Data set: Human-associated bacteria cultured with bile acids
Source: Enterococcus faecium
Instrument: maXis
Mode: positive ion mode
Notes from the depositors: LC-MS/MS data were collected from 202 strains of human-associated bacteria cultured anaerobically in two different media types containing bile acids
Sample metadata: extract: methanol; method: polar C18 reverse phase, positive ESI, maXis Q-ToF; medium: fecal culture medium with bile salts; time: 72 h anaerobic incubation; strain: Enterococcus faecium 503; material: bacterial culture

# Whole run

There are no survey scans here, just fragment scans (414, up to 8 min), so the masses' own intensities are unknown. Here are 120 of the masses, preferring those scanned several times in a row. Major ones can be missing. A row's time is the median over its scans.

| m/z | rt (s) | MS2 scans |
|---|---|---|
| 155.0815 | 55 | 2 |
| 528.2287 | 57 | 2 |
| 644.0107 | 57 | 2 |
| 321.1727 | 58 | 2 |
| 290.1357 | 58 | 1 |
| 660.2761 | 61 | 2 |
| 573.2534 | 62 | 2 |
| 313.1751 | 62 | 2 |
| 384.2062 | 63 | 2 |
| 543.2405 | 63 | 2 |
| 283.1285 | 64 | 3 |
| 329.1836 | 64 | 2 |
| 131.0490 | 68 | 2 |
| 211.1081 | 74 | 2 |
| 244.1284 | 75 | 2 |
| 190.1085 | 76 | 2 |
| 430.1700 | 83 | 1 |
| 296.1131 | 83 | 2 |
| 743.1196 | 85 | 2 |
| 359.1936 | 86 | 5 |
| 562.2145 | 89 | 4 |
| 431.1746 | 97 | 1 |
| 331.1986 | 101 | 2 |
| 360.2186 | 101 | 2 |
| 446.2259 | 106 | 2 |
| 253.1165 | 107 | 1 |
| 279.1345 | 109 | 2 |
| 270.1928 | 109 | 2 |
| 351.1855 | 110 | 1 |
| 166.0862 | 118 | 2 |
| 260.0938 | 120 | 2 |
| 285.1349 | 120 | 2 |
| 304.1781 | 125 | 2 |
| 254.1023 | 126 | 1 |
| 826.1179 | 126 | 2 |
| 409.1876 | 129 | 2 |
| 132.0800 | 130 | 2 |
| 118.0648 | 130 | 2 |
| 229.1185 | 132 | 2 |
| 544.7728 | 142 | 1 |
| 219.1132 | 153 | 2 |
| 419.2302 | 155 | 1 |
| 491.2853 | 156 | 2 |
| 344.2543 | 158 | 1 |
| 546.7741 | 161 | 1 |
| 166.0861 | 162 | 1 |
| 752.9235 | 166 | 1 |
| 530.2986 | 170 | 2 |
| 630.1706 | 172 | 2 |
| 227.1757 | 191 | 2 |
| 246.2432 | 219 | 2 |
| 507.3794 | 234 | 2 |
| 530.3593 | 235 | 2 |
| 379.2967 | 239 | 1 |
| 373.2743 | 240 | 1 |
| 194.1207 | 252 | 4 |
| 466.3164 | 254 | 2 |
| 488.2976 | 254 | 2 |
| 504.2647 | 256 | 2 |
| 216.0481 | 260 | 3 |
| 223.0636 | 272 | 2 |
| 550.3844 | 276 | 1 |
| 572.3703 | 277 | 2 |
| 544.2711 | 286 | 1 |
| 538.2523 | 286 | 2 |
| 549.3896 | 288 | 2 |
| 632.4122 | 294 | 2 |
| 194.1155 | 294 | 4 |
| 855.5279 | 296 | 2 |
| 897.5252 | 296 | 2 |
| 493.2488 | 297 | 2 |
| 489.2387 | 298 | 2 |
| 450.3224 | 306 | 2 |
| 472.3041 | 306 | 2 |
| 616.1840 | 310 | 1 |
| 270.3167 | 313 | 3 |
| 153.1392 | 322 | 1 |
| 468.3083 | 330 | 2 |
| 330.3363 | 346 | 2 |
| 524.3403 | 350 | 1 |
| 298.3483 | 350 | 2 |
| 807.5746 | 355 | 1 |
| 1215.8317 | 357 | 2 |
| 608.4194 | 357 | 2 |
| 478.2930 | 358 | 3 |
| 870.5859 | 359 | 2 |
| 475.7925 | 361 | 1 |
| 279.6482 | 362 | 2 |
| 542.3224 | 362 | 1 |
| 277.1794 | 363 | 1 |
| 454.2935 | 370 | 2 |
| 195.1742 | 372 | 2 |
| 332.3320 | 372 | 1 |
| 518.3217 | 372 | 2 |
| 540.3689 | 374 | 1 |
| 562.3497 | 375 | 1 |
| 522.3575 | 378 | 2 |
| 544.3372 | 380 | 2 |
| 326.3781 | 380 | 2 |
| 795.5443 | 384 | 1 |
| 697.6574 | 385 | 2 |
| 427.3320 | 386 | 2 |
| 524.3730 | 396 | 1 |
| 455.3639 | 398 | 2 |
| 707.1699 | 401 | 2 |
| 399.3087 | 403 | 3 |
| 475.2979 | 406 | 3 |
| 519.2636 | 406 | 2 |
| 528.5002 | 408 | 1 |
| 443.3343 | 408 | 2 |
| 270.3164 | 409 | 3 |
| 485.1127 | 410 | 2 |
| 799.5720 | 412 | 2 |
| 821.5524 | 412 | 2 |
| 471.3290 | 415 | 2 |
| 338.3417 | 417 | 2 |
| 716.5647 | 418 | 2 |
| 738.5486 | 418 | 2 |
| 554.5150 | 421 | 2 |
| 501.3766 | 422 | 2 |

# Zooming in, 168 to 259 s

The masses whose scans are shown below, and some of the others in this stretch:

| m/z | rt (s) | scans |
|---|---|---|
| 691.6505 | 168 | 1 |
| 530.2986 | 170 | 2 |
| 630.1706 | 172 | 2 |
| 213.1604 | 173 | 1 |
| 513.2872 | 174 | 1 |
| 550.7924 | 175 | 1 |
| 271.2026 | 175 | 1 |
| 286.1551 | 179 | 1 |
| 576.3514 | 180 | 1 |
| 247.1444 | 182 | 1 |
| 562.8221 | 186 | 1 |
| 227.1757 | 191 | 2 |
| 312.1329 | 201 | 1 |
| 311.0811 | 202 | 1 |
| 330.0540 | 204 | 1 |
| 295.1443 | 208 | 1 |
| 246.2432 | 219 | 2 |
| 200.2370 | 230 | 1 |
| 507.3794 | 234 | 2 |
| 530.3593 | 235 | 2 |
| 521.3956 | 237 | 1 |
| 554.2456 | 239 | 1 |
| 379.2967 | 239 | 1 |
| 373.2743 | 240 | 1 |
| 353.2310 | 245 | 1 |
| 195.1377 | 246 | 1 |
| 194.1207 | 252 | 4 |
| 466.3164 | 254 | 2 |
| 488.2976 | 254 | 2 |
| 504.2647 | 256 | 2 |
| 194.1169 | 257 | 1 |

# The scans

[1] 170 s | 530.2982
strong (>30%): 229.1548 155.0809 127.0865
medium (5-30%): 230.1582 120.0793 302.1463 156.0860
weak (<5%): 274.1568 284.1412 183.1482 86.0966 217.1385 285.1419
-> Likely formula C27H39N5O6 ([M+H]+, ion C27H40N5O6+). Class: Polypeptides.
Peak formulas, by exact mass: m/z 302.1463 C11H20N5O5+; m/z 229.1548 C11H21N2O3+; m/z 183.1482 C10H19N2O+; m/z 155.0809 C7H11N2O2+; m/z 127.0865 C6H11N2O+
Candidates for C27H39N5O6 [M+H]+, with the chance of each: 0.49 CCC(C)C(NC(=O)C1CCCN1C(=O)C(Cc1ccccc1)NC(=O)C1CCCN1C(=O)CN)C(=O)O; 0.21 CC(C)CC(NC(=O)C1CCCN1C(=O)C(Cc1ccccc1)NC(=O)C1CCCN1C(=O)CN)C(=O)O; 0.30 something else

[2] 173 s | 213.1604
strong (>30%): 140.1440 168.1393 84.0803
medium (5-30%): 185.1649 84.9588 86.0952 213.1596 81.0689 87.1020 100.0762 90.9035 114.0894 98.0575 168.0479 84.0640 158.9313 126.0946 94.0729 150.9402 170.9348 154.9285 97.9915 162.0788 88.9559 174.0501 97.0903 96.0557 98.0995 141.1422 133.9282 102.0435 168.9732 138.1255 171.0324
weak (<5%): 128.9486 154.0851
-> Best ion formula, uncertain: C11H21N2O2+.
Peak formulas, by exact mass: m/z 213.1596 C11H21N2O2+ (precursor); m/z 185.1649 C10H21N2O+ (loss of CO); m/z 154.0851 C8H12NO2+ (loss of C3H9N); m/z 140.1440 C9H18N+ (loss of C2H3NO2); m/z 100.0762 C5H10NO+ (loss of C6H11NO); m/z 84.0803 C5H10N+ (loss of C6H11NO2); m/z 81.0689 C6H9+ (loss of C5H12N2O2)

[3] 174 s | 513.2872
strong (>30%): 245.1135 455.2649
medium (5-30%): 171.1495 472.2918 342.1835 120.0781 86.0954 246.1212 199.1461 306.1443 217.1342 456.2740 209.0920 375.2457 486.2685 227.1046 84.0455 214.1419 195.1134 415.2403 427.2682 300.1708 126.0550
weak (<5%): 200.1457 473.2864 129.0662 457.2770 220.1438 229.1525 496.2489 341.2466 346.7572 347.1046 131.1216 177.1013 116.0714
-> Fragments with one fitting formula: 171.1495 C9H19N2O+, 126.0550 C6H8NO2+, 86.0954 C5H12N+. No confident formula. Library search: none.

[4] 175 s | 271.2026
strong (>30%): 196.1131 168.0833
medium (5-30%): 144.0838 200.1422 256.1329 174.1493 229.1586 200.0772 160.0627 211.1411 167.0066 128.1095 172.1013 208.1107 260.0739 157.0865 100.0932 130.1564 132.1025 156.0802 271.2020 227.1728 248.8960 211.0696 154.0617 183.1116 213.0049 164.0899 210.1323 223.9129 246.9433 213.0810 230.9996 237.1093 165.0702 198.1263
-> Fragments with one fitting formula: 174.1493 C9H20NO2+. No confident formula. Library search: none.

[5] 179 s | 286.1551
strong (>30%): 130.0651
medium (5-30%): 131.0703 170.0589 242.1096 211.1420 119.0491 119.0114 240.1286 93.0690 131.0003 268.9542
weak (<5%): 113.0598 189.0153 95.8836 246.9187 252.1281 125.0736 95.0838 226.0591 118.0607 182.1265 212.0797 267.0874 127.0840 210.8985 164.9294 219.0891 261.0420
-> Likely formula C16H19N3O2 ([M+H]+, ion C16H20N3O2+).
Peak formulas, by exact mass: m/z 170.0589 C11H8NO+ (loss of C5H12N2O); m/z 130.0651 C9H8N+ (loss of C7H12N2O2); m/z 119.0491 C8H7O+ (loss of C8H13N3O); m/z 118.0607 C3H8N3O2+ (loss of C13H12); m/z 113.0598 C6H9O2+ (loss of C10H11N3); m/z 93.0690 C7H9+ (loss of C9H11N3O2)

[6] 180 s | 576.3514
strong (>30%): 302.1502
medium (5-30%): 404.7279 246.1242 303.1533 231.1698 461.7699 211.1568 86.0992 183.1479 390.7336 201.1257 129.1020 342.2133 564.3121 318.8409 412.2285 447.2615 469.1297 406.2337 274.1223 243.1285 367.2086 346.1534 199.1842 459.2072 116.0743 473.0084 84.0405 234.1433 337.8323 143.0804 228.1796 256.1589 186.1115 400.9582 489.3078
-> Fragments with one fitting formula: 143.0804 C6H11N2O2+, 129.1020 C6H13N2O+. No confident formula. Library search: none.

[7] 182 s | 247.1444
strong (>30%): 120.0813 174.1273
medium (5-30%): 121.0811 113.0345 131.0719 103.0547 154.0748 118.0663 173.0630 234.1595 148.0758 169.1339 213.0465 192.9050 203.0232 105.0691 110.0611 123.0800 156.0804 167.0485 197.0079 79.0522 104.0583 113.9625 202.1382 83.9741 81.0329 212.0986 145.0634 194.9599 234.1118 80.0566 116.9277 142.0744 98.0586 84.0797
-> Best ion formula, uncertain: C14H19N2O2+.
Peak formulas, by exact mass: m/z 174.1273 C12H16N+ (loss of C2H3NO2); m/z 156.0804 C11H10N+ (loss of C3H9NO2); m/z 148.0758 C9H10NO+ (loss of C5H9NO); m/z 131.0719 C9H9N+•; m/z 123.0800 C8H11O+ (loss of C6H8N2O); m/z 120.0813 C8H10N+ (loss of C6H9NO2); m/z 113.0345 C4H5N2O2+ (loss of C10H14); m/z 105.0691 C8H9+ (loss of C6H10N2O2); m/z 103.0547 C8H7+ (loss of C6H12N2O2); m/z 84.0797 C5H10N+ (loss of C9H9NO2); m/z 81.0329 C5H5O+ (loss of C9H14N2O)

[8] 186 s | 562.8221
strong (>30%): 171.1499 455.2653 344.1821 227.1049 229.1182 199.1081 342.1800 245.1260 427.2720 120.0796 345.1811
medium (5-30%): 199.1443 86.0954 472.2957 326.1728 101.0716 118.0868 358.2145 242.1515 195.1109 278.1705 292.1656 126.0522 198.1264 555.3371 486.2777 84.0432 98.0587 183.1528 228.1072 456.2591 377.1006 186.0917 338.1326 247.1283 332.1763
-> Fragments with one fitting formula: 118.0868 C5H12NO2+, 101.0716 C4H9N2O+, 86.0954 C5H12N+. Possible markers: 86.0954 (leucine or isoleucine immonium). No confident formula. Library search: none.

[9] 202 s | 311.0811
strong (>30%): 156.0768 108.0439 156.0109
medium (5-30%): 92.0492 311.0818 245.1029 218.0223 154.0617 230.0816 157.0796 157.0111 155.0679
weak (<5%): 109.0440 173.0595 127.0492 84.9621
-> Sulfadimethoxine, C12H14N4O4S, [M+H]+, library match (level 2). SMILES COc1cc(NS(=O)(=O)c2ccc(N)cc2)nc(OC)n1 The isomer Sulfadoxine (COc1ncnc(NS(=O)(=O)c2ccc(N)cc2)c1OC) fits about as well.
Peak formulas, by exact mass: m/z 311.0818 C12H15N4O4S+ (precursor); m/z 245.1029 C12H13N4O2+ (loss of H2O2S); m/z 218.0223 C6H8N3O4S+ (loss of C6H7N); m/z 156.0768 C6H10N3O2+ (loss of C6H5NO2S); m/z 156.0109 C6H6NO2S+ (loss of C6H9N3O2); m/z 154.0617 C6H8N3O2+ (loss of C6H7NO2S); m/z 127.0492 C5H7N2O2+ (loss of C7H8N2O2S); m/z 108.0439 C6H6NO+; m/z 92.0492 C6H6N+

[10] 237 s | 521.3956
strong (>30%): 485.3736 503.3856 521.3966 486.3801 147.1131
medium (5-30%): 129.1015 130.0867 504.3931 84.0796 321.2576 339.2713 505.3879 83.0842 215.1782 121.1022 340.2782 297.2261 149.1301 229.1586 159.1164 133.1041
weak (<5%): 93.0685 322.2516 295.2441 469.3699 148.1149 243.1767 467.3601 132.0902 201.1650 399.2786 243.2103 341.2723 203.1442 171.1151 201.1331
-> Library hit: Lys-DCA; C30H52N2O5; [M+H]+; CC(CCC(=O)NC(CCCCN)C(=O)O)C1CCC2C3CCC4CC(O)CCC4(C)C3CC(O)C12C. The spectrum does not separate it from Lys-CDCA (CC(CCC(=O)NC(CCCCN)C(=O)O)C1CCC2C3C(O)CC4CC(O)CCC4(C)C3CCC12C).
Peak formulas, by exact mass: m/z 521.3966 C30H53N2O5+ (precursor); m/z 504.3931 C30H52N2O4+•; m/z 503.3856 C30H51N2O4+ (loss of H2O); m/z 486.3801 C30H50N2O3+•; m/z 485.3736 C30H49N2O3+ (loss of 2 H2O); m/z 229.1586 C16H21O+; m/z 215.1782 C16H23+; m/z 159.1164 C12H15+; m/z 147.1131 C6H15N2O2+; m/z 130.0867 C6H12NO2+; m/z 129.1015 C6H13N2O+

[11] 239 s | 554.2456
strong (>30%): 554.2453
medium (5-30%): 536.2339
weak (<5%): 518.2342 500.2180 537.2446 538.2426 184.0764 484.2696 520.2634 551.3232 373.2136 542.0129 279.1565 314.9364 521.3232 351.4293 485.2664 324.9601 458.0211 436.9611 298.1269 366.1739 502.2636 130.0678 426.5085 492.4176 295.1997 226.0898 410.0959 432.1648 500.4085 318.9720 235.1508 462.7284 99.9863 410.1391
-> Mass differences fit H2O to 536.2339. Formula candidates: C30H37FN3O4S+ 0.10. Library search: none.

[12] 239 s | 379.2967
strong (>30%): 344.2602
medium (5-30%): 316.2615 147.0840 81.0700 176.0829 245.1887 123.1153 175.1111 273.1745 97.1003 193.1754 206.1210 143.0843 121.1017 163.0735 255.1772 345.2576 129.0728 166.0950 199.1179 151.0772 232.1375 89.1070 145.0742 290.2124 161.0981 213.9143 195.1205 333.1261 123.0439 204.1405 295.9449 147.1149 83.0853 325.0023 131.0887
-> Best ion formula, uncertain: C22H39N2O3+. This scan alone may not settle the call. Some main peaks are unassigned, so the spectrum may be mixed.

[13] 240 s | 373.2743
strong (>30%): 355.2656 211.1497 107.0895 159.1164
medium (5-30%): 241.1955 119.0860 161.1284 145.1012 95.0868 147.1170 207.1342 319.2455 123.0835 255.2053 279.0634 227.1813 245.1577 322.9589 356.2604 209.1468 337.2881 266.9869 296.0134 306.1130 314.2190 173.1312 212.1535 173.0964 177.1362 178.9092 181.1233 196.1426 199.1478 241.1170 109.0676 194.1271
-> Ion formula C24H37O3+; adduct and structure open. Some main peaks are unassigned, so the spectrum may be mixed.

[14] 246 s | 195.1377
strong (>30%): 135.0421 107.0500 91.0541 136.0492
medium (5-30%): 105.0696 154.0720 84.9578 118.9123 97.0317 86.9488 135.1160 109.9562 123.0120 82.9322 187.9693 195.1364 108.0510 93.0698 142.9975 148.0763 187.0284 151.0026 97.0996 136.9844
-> Ion formula C12H19O2+; adduct and structure open. This scan alone may not settle the call. Some main peaks are unassigned, so the spectrum may be mixed.

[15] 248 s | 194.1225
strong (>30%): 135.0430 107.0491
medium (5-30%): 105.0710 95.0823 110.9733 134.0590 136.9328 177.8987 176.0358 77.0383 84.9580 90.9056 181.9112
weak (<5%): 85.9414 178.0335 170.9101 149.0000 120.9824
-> No confident formula. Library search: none.

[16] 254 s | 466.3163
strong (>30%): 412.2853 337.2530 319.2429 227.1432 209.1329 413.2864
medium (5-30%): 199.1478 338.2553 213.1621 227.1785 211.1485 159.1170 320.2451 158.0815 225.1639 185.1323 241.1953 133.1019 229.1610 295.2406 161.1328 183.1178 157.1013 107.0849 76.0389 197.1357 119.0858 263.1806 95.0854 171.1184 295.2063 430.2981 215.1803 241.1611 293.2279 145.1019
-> C26H43NO6, seen as [M+H]+. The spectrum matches glycocholic acid, CC(CCC(=O)NCC(=O)O)C1CCC2C3C(O)CC4CC(O)CCC4(C)C3CC(O)C12C (MSI level 2).
Peak formulas, by exact mass: m/z 412.2853 C26H38NO3+ (loss of 3 H2O); m/z 337.2530 C24H33O+; m/z 319.2429 C24H31+; m/z 241.1953 C18H25+; m/z 227.1785 C17H23+; m/z 227.1432 C16H19O+; m/z 225.1639 C17H21+; m/z 211.1485 C16H19+; m/z 209.1329 C16H17+; m/z 199.1478 C15H19+; m/z 185.1323 C14H17+; m/z 161.1328 C12H17+; m/z 159.1170 C12H15+; m/z 158.0815 C7H12NO3+ from *C(C)CCC(=O)NCC(=O)O; m/z 157.1013 C12H13+; m/z 145.1019 C11H13+; m/z 119.0858 C9H11+; m/z 107.0849 C8H11+; m/z 95.0854 C7H11+

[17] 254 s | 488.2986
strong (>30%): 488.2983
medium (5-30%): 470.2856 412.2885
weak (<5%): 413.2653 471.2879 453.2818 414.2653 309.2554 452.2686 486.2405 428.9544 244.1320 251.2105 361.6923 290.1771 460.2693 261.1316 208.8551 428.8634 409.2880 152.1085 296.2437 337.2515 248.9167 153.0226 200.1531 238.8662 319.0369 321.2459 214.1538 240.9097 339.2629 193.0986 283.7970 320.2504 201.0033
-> Elutes with scan 16, and the two masses fit one molecule, C26H43NO6, as [M+H]+ there and [M+Na]+ here. [M+Na]+ of C26H43NO6; probably glycocholic acid, CC(CCC(=O)NCC(=O)O)C1CCC2C3C(O)CC4CC(O)CCC4(C)C3CC(O)C12C or a near isomer.

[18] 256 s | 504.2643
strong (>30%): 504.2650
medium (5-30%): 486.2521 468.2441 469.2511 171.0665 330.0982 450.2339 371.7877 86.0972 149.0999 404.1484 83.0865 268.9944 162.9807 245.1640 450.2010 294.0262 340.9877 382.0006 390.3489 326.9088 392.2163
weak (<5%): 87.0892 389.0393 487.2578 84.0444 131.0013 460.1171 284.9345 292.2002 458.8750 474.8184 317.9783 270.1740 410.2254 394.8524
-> Mass differences fit H2O to 486.2521, 2 H2O to 468.2441. Fragments with one fitting formula: 84.0444 C4H6NO+. Possible markers: 84.0444 (glutamate or glutamine fragment). No confident formula. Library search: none.

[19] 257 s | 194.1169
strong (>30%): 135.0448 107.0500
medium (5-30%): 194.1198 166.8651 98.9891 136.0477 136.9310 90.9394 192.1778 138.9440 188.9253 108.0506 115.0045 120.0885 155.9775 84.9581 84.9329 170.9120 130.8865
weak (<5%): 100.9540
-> Ion formula C11H16NO2+; adduct and structure open. This scan alone may not settle the call.

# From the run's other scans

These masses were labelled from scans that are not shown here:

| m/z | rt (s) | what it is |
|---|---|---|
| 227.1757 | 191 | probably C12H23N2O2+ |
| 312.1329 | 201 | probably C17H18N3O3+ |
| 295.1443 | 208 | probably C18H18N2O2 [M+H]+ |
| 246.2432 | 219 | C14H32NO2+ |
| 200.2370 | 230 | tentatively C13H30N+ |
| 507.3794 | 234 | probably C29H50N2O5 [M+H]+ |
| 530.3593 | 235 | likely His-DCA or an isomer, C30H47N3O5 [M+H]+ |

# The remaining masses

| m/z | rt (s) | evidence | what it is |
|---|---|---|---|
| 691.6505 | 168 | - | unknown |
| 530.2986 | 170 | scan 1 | probably C27H39N5O6 [M+H]+ |
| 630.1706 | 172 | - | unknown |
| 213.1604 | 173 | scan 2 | tentatively C11H21N2O2+ |
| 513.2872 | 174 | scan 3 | unknown |
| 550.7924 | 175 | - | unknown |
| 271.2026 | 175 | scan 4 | unknown |
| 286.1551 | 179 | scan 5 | probably C16H19N3O2 [M+H]+ |
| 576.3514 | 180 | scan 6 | unknown |
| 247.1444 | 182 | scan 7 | tentatively C14H19N2O2+ |
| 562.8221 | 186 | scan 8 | unknown |
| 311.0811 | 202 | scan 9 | putatively Sulfadimethoxine or an isomer, C12H14N4O4S [M+H]+, often an added standard |
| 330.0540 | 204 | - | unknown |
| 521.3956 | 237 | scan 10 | putatively Lys-DCA or an isomer, C30H52N2O5 [M+H]+ |
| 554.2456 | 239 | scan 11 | unknown |
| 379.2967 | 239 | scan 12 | tentatively C22H39N2O3+ (the spectrum may be mixed) |
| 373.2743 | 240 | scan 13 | probably C24H37O3+ (the spectrum may be mixed) |
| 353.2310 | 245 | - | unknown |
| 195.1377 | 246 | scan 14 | probably C12H19O2+ (the spectrum may be mixed) |
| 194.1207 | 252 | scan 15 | unknown |
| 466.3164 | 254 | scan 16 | putatively glycocholic acid, C26H43NO6 [M+H]+ |
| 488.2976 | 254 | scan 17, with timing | probably [M+Na]+ of the molecule that gives 466.3164 (putatively glycocholic acid) |
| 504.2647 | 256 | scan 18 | unknown |
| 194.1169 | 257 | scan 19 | probably C11H16NO2+ |

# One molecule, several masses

- At 254 s, 2 masses probably come from one molecule, putatively glycocholic acid (C26H43NO6): 466.3164 [M+H]+ and 488.2976 [M+Na]+.